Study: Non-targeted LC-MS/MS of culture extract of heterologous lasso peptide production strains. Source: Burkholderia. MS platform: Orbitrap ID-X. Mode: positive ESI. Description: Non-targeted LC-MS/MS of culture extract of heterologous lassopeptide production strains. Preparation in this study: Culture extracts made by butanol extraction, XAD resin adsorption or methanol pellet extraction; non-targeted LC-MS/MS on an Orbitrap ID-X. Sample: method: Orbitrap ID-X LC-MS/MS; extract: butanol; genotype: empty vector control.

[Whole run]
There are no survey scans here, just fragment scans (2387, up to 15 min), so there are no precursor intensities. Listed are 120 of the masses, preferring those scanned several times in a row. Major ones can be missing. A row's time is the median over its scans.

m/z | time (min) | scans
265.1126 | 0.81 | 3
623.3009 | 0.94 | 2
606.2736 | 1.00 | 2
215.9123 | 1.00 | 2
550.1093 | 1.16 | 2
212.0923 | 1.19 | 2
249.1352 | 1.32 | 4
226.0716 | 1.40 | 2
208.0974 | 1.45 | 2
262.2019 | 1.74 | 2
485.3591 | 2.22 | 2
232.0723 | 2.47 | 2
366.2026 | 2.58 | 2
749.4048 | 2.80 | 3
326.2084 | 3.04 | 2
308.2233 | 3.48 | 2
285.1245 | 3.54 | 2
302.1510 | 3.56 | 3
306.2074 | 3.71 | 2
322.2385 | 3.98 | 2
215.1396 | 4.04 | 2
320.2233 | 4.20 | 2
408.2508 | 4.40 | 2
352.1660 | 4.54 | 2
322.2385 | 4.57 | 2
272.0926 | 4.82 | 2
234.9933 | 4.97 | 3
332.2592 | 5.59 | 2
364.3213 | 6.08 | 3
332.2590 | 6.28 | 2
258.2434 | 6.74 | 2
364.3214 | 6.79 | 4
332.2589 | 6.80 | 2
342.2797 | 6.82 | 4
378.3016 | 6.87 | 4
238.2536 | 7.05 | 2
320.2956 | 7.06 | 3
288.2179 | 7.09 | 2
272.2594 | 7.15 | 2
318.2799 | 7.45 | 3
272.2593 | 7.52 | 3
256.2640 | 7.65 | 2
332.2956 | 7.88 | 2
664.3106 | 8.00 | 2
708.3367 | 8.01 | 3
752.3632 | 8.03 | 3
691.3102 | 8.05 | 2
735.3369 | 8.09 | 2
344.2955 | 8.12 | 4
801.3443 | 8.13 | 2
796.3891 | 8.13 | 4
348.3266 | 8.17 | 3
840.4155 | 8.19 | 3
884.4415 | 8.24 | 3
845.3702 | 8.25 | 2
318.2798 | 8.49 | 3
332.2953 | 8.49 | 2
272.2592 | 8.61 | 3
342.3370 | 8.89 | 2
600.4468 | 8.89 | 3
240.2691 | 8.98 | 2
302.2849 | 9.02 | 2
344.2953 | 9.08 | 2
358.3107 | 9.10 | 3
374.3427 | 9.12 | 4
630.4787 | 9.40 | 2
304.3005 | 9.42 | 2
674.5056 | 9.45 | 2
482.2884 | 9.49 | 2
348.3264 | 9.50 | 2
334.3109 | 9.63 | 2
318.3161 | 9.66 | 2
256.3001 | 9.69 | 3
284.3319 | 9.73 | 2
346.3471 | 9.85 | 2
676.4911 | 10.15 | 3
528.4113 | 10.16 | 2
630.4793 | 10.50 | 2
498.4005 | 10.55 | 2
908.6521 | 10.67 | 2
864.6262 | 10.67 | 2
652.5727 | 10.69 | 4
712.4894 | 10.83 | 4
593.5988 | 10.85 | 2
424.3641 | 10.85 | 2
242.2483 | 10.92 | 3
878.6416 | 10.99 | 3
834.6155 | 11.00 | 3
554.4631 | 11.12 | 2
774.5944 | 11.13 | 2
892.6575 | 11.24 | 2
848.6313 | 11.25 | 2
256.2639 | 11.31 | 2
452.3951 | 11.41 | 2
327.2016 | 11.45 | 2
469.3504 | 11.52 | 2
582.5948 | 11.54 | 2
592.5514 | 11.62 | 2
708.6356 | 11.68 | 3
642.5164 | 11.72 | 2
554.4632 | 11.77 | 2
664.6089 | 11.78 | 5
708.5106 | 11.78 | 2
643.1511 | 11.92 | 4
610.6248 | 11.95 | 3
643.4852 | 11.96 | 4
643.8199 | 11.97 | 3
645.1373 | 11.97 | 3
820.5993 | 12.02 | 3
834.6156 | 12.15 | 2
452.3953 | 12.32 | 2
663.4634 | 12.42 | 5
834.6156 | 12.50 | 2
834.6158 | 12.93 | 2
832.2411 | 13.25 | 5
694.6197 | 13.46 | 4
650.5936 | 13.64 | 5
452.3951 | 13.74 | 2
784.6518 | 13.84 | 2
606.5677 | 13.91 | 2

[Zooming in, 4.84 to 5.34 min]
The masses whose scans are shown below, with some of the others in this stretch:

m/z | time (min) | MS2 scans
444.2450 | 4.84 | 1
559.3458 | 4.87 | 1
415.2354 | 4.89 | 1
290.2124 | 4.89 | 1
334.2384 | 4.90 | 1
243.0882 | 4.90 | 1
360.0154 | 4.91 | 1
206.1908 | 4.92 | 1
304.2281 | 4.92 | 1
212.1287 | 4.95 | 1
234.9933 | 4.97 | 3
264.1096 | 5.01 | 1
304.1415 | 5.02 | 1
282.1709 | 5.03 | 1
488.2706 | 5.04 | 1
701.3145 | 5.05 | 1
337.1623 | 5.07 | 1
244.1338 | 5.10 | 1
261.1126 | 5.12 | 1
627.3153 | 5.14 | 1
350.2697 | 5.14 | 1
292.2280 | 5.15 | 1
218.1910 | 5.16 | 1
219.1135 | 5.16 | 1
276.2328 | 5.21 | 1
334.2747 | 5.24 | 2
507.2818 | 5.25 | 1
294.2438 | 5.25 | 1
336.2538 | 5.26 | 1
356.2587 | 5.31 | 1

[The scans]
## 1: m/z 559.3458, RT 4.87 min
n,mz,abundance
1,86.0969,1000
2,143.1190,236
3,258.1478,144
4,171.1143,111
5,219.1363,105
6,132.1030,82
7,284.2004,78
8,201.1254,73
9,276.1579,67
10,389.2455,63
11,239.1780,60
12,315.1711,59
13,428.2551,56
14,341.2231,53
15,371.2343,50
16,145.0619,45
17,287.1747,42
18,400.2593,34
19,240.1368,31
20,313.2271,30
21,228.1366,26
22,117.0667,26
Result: Ion C25H47N6O8+, likely [M+H]+ of C25H46N6O8; structure open.
Peaks:
86.0969 C5H12N+
219.1363 C12H17N3O+•
284.2004 C19H26NO+
287.1747 C17H23N2O2+
428.2551 C24H34N3O4+

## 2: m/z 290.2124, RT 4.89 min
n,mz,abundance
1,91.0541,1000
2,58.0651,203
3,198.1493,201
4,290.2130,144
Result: Ion C18H28NO2+, likely [M]+ of C18H28NO2; structure open.
Peaks:
58.0651 C3H8N+
91.0541 C7H7+ loss of C11H21NO2
198.1493 C11H20NO2+ loss of C7H8
290.2130 precursor

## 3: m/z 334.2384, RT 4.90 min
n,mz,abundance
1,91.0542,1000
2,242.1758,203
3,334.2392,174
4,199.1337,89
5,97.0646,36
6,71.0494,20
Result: Composition C20H32NO3+; not identified further.
Peaks:
91.0542 C7H7+
199.1337 C11H19O3+ loss of C9H13N
242.1758 C13H24NO3+ loss of C7H8
334.2392 precursor
Structure candidates for C20H32NO3 [M]+, most likely first:
11% C[N+](C)(CCCCC(=O)CCCCCC(=O)O)Cc1ccccc1 (in silico)
89% none of these

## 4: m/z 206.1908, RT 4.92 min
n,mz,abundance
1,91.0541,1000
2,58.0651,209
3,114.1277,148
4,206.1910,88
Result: Ion C14H24N+, likely [M+H]+ of C14H23N; structure open. Likely class: Benzene and substituted derivatives.
Peaks:
58.0651 C3H8N+ loss of C11H16
91.0541 C7H7+ loss of C7H17N
114.1277 C7H16N+ loss of C7H8
206.1910 precursor
Structure candidates, most likely first:
6% N-benzylheptan-1-amine, CCCCCCCNCc1ccccc1 as [M+H]+
3% benzyl-dimethyl-(3-methylbutyl)azanium, CC(C)CC[N+](C)(C)Cc1ccccc1 as [M]+
3% Phenylpropylaminopentane, CCCNC(CCC)Cc1ccccc1 as [M+H]+
88% none of these

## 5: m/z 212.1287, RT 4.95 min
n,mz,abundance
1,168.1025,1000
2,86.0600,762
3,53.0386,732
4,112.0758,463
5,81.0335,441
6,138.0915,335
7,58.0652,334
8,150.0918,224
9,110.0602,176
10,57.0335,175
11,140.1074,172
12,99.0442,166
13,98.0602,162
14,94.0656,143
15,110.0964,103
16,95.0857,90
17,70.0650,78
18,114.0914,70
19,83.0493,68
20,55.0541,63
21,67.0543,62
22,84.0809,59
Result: Ion C11H18NO3+, likely [M+H]+ of C11H17NO3; structure open.
Peaks:
53.0386 C4H5+ loss of C7H13NO3
55.0541 C4H7+ loss of C7H11NO3
57.0335 C3H5O+ loss of C8H13NO2
58.0652 C3H8N+ loss of C8H10O3
67.0543 C5H7+ loss of C6H11NO3
70.0650 C4H8N+ loss of C7H10O3
81.0335 C5H5O+ loss of C6H13NO2
83.0493 C5H7O+ loss of C6H11NO2
84.0809 C5H10N+ loss of C6H8O3
86.0600 C4H8NO+ loss of C7H10O2
94.0656 C6H8N+ loss of C5H10O3
95.0857 C7H11+ loss of C4H7NO3
98.0602 C5H8NO+ loss of C6H10O2
99.0442 C5H7O2+ loss of C6H11NO
110.0602 C6H8NO+ loss of C5H10O2
110.0964 C7H12N+ loss of C4H6O3
112.0758 C6H10NO+ loss of C5H8O2
114.0914 C6H12NO+ loss of C5H6O2
138.0915 C8H12NO+ loss of C3H6O2
140.1074 C8H14NO+ loss of C3H4O2
150.0918 C9H12NO+ loss of C2H6O2
168.1025 C9H14NO2+ loss of C2H4O

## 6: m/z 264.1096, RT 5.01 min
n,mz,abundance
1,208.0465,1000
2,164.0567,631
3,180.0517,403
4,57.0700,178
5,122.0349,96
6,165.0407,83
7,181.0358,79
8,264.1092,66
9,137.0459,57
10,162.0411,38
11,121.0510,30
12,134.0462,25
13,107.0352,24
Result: Ion C11H14N5O3+, likely [M+H]+ of C11H13N5O3; structure open.
Peaks:
57.0700 C4H9+
122.0349 C5H4N3O+ loss of C6H10N2O2
137.0459 C5H5N4O+ loss of C6H9NO2
164.0567 C6H6N5O+ loss of C5H8O2
165.0407 C6H5N4O2+ loss of C5H9NO
180.0517 C6H6N5O2+ loss of C5H8O
181.0358 C6H5N4O3+ loss of C5H9N
208.0465 C7H6N5O3+ loss of C4H8
264.1092 precursor

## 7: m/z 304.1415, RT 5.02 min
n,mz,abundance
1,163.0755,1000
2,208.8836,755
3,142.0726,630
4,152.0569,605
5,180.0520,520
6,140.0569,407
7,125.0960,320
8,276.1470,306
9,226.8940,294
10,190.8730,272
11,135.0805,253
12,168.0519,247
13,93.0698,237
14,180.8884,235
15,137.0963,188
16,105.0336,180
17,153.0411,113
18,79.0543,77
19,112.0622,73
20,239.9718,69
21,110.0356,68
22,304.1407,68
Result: Neutral losses: CO to 276.1470. By mass alone: 137.0963 C9H13O+, 135.0805 C9H11O+, 125.0960 C8H13O+, 93.0698 C7H9+, 79.0543 C6H7+. No formula scored well. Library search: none.

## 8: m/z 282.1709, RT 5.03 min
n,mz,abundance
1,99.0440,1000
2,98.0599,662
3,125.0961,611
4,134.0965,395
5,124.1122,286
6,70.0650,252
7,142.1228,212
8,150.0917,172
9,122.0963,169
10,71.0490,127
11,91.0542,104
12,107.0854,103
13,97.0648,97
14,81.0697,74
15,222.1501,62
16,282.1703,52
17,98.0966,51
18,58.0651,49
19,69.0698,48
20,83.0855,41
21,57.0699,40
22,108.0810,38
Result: Composition C15H24NO4+; not identified further.
Peaks:
58.0651 C3H8N+
69.0698 C5H9+
70.0650 C4H8N+
71.0490 C4H7O+
81.0697 C6H9+
83.0855 C6H11+ loss of C9H13NO4
91.0542 C7H7+ loss of C8H17NO4
97.0648 C6H9O+ loss of C9H15NO3
98.0599 C5H8NO+ loss of C10H16O3
98.0966 C6H12N+ loss of C9H12O4
99.0440 C5H7O2+ loss of C10H17NO2
107.0854 C8H11+ loss of C7H13NO4
122.0963 C8H12N+ loss of C7H12O4
124.1122 C8H14N+ loss of C7H10O4
125.0961 C8H13O+ loss of C7H11NO3
134.0965 C9H12N+ loss of C6H12O4
142.1228 C8H16NO+ loss of C7H8O3
150.0917 C9H12NO+ loss of C6H12O3
282.1703 precursor

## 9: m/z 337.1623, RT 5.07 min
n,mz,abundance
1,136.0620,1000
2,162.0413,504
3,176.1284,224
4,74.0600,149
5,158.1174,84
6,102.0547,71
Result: Ion C14H21N6O4+, likely [M+H]+ of C14H20N6O4; structure open.
Peaks:
74.0600 C3H8NO+
102.0547 C4H8NO2+
136.0620 C5H6N5+
158.1174 C8H16NO2+ loss of C6H5N5O2
162.0413 C6H4N5O+ loss of C8H17NO3
176.1284 C8H18NO3+ loss of C6H3N5O
Structure candidates for C14H20N6O4 [M+H]+, most likely first:
11% CCCCOC(=O)C(NC(=O)Nc1ncnc2nc[nH]c12)C(C)O
89% none of these

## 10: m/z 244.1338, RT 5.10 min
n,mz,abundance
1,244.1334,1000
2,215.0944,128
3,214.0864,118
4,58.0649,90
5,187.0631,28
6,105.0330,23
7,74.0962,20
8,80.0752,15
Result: Ion C15H18NO2+, likely [M+H]+ of C15H17NO2; structure open.
Peaks:
58.0649 C3H8N+ loss of C12H10O2
74.0962 C4H12N+ loss of C11H6O2
105.0330 C7H5O+ loss of C8H13NO
187.0631 C11H9NO2+•
214.0864 C13H12NO2+ loss of C2H6
215.0944 C13H13NO2+•
244.1334 precursor
Structure candidates for C15H17NO2 [M+H]+, most likely first:
13% 2-(4-Ethoxy-3,5-dimethyl-phenyl)-pyridin-3-ol, CCOc1c(C)cc(-c2ncccc2O)cc1C
6% CCCc1c(O)c2cccc3c2n(c1=O)CCC3
4% 7-ethoxy-2,3,4,10-tetrahydro-1H-acridin-9-one, CCOc1ccc2[nH]c3c(c(=O)c2c1)CCCC3
3% 5-butan-2-yl-7-methyl-[1,3]dioxolo[4,5-g]isoquinoline, CCC(C)c1nc(C)cc2cc3c(cc12)OCO3
74% none of these

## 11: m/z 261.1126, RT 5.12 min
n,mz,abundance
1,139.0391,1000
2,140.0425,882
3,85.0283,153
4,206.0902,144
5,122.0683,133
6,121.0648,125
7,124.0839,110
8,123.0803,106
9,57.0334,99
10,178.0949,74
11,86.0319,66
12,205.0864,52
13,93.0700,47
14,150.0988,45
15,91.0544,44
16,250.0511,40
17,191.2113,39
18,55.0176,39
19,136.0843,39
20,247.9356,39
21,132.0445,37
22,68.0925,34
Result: Ion C15H17O4+, likely [M+H]+ of C15H16O4; structure open.
Peaks:
57.0334 C3H5O+
85.0283 C4H5O2+ loss of C11H12O2
91.0544 C7H7+ loss of C8H10O4
93.0700 C7H9+ loss of C8H8O4
121.0648 C8H9O+ loss of C7H8O3
123.0803 C8H11O+ loss of C7H6O3
139.0391 C7H7O3+ loss of C8H10O
205.0864 C12H13O3+ loss of C3H4O

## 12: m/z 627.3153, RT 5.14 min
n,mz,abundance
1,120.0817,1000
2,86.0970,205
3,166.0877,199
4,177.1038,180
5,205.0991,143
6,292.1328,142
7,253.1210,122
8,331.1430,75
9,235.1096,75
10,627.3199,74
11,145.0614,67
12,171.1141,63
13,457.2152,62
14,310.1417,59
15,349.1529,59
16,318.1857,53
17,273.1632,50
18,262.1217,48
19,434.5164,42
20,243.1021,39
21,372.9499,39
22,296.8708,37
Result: Tentative composition C31H43N6O8+.
Peaks:
86.0970 C5H12N+
120.0817 C8H10N+
145.0614 C5H9N2O3+
253.1210 C15H15N3O+•
262.1217 C18H16NO+
273.1632 C21H21+
292.1328 C19H18NO2+
318.1857 C22H24NO+
331.1430 C21H19N2O2+
627.3199 precursor
Structure candidates for C31H42N6O8 [M+H]+, most likely first:
45% CCC(C)C(N)C(=O)NCC(=O)NC(Cc1ccccc1)C(=O)NCC(=O)NC(CO)C(=O)NC(Cc1ccccc1)C(=O)O
55% none of these

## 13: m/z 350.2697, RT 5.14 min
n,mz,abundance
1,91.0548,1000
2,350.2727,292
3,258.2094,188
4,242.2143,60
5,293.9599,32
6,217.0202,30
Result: Composition C21H36NO3+; not identified further. This scan alone may not settle the call.
Peaks:
91.0548 C7H7+
350.2727 precursor

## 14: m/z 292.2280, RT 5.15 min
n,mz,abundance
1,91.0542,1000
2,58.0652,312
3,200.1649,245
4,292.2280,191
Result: Ion C18H30NO2+, likely [M]+ of C18H30NO2; structure open.
Peaks:
58.0652 C3H8N+
91.0542 C7H7+
200.1649 C11H22NO2+ loss of C7H8
292.2280 precursor
Structure candidates for C18H30NO2 [M]+, most likely first:
13% C[N+](C)(CCCCCCCCC(=O)O)Cc1ccccc1 (in silico)
87% none of these

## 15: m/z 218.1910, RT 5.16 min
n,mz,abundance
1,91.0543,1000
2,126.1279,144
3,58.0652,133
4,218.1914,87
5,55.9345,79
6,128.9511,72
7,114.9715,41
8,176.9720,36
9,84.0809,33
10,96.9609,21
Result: Ion C15H24N+, likely [M]+ of C15H24N; structure open. Likely class: Benzene and substituted derivatives.
Peaks:
58.0652 C3H8N+ loss of C12H16
91.0543 C7H7+ loss of C8H17N
126.1279 C8H16N+ loss of C7H8
218.1914 precursor
Structure candidates for C15H24N [M]+, most likely first:
10% C=CCCCC[N+](C)(C)Cc1ccccc1 (in silico)
3% C[N+]1(Cc2ccccc2)CCCCCCC1 (in silico)
87% none of these

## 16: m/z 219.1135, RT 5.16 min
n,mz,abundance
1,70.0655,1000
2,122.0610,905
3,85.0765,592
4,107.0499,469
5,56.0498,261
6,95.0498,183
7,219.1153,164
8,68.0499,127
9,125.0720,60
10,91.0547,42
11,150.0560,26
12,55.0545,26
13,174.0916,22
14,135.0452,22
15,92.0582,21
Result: Composition C12H15N2O2+; not identified further.
Peaks:
56.0498 C3H6N+ loss of C9H9NO2
68.0499 C4H6N+ loss of C8H9NO2
70.0655 C4H8N+ loss of C8H7NO2
85.0765 C4H9N2+ loss of C8H6O2
91.0547 C7H7+ loss of C5H8N2O2
95.0498 C6H7O+ loss of C6H8N2O
107.0499 C7H7O+ loss of C5H8N2O
122.0610 C7H8NO+ loss of C5H7NO
219.1153 precursor

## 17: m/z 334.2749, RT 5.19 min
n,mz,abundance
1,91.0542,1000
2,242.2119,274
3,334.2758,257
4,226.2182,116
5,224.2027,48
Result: Ion C21H36NO2+, likely [M]+ of C21H36NO2; structure open.
Peaks:
91.0542 C7H7+
242.2119 C14H28NO2+ loss of C7H8
334.2758 precursor
Structure candidates for C21H36NO2 [M]+, most likely first:
23% C[N+](C)(CCCCCCCCCCCC(=O)O)Cc1ccccc1 (in silico)
77% none of these

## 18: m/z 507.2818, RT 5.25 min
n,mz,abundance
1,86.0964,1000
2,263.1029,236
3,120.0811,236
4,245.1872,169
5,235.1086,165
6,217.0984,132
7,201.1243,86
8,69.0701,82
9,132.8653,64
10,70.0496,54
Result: Composition C25H39N4O7+; not identified further. This scan alone may not settle the call.
Peaks:
69.0701 C5H9+
86.0964 C5H12N+
120.0811 C8H10N+
201.1243 C9H17N2O3+
235.1086 C12H15N2O3+
263.1029 C13H15N2O4+

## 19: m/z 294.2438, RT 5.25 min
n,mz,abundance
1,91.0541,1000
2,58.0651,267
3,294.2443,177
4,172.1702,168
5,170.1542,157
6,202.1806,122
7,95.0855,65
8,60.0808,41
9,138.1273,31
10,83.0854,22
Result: Ion C18H32NO2+, likely [M+H]+ of C18H31NO2; structure open.
Peaks:
58.0651 C3H8N+
60.0808 C3H10N+
91.0541 C7H7+
95.0855 C7H11+ loss of C11H21NO2
170.1542 C10H20NO+ loss of C8H12O
172.1702 C10H22NO+ loss of C8H10O
202.1806 C11H24NO2+ loss of C7H8
294.2443 precursor

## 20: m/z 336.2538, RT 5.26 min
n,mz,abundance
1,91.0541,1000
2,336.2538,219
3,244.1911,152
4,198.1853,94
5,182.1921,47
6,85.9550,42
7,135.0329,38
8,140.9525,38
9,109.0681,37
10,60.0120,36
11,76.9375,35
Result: Composition C20H34NO3+; not identified further.
Peaks:
91.0541 C7H7+
198.1853 C12H24NO+ loss of C8H10O2
244.1911 C13H26NO3+ loss of C7H8
336.2538 precursor

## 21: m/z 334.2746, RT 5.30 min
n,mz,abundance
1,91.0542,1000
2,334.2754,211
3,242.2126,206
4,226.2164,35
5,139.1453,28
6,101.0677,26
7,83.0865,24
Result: Ion C21H36NO2+, likely [M]+ of C21H36NO2; structure open.
Peaks:
91.0542 C7H7+
334.2754 precursor
Structure candidates for C21H36NO2 [M]+, most likely first:
23% C[N+](C)(CCCCCCCCCCCC(=O)O)Cc1ccccc1 (in silico)
77% none of these

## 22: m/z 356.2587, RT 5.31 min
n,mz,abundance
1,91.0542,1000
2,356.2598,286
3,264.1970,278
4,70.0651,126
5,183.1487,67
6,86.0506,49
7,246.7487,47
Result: Composition C23H34NO2+; not identified further.
Peaks:
70.0651 C4H8N+
91.0542 C7H7+
356.2598 precursor
Structure candidates for C23H33NO2 [M+H]+, most likely first:
12% O=C(CCC1CCCCC1)C1CC2COCC(C1)N2Cc1ccccc1
88% none of these

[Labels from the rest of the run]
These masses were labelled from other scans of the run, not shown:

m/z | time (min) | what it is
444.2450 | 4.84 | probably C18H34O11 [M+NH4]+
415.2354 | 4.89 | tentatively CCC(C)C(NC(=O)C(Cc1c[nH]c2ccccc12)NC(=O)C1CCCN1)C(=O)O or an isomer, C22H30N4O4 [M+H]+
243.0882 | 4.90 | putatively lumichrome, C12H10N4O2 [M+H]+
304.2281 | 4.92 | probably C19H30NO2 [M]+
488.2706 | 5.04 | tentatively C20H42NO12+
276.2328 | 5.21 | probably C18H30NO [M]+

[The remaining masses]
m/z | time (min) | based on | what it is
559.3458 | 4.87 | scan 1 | probably C25H46N6O8 [M+H]+
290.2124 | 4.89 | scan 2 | probably C18H28NO2 [M]+
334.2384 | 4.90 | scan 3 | C20H32NO3+
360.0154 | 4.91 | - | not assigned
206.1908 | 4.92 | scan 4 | probably C14H23N [M+H]+
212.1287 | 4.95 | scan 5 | probably C11H17NO3 [M+H]+
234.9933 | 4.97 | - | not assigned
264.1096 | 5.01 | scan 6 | probably C11H13N5O3 [M+H]+
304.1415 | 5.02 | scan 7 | not assigned
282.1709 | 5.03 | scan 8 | C15H24NO4+
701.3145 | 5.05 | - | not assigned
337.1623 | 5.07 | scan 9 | probably C14H20N6O4 [M+H]+
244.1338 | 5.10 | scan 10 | probably C15H17NO2 [M+H]+
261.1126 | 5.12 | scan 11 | probably C15H16O4 [M+H]+
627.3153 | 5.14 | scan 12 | tentatively C31H43N6O8+
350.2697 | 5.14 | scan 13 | probably C21H36NO3+
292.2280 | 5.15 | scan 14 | probably C18H30NO2 [M]+
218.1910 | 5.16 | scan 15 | probably C15H24N [M]+
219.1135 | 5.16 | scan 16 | C12H15N2O2+
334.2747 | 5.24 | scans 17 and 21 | probably C21H36NO2 [M]+
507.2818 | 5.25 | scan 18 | probably C25H39N4O7+
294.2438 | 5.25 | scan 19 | probably C18H31NO2 [M+H]+
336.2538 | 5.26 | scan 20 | C20H34NO3+
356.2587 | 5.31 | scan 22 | C23H34NO2+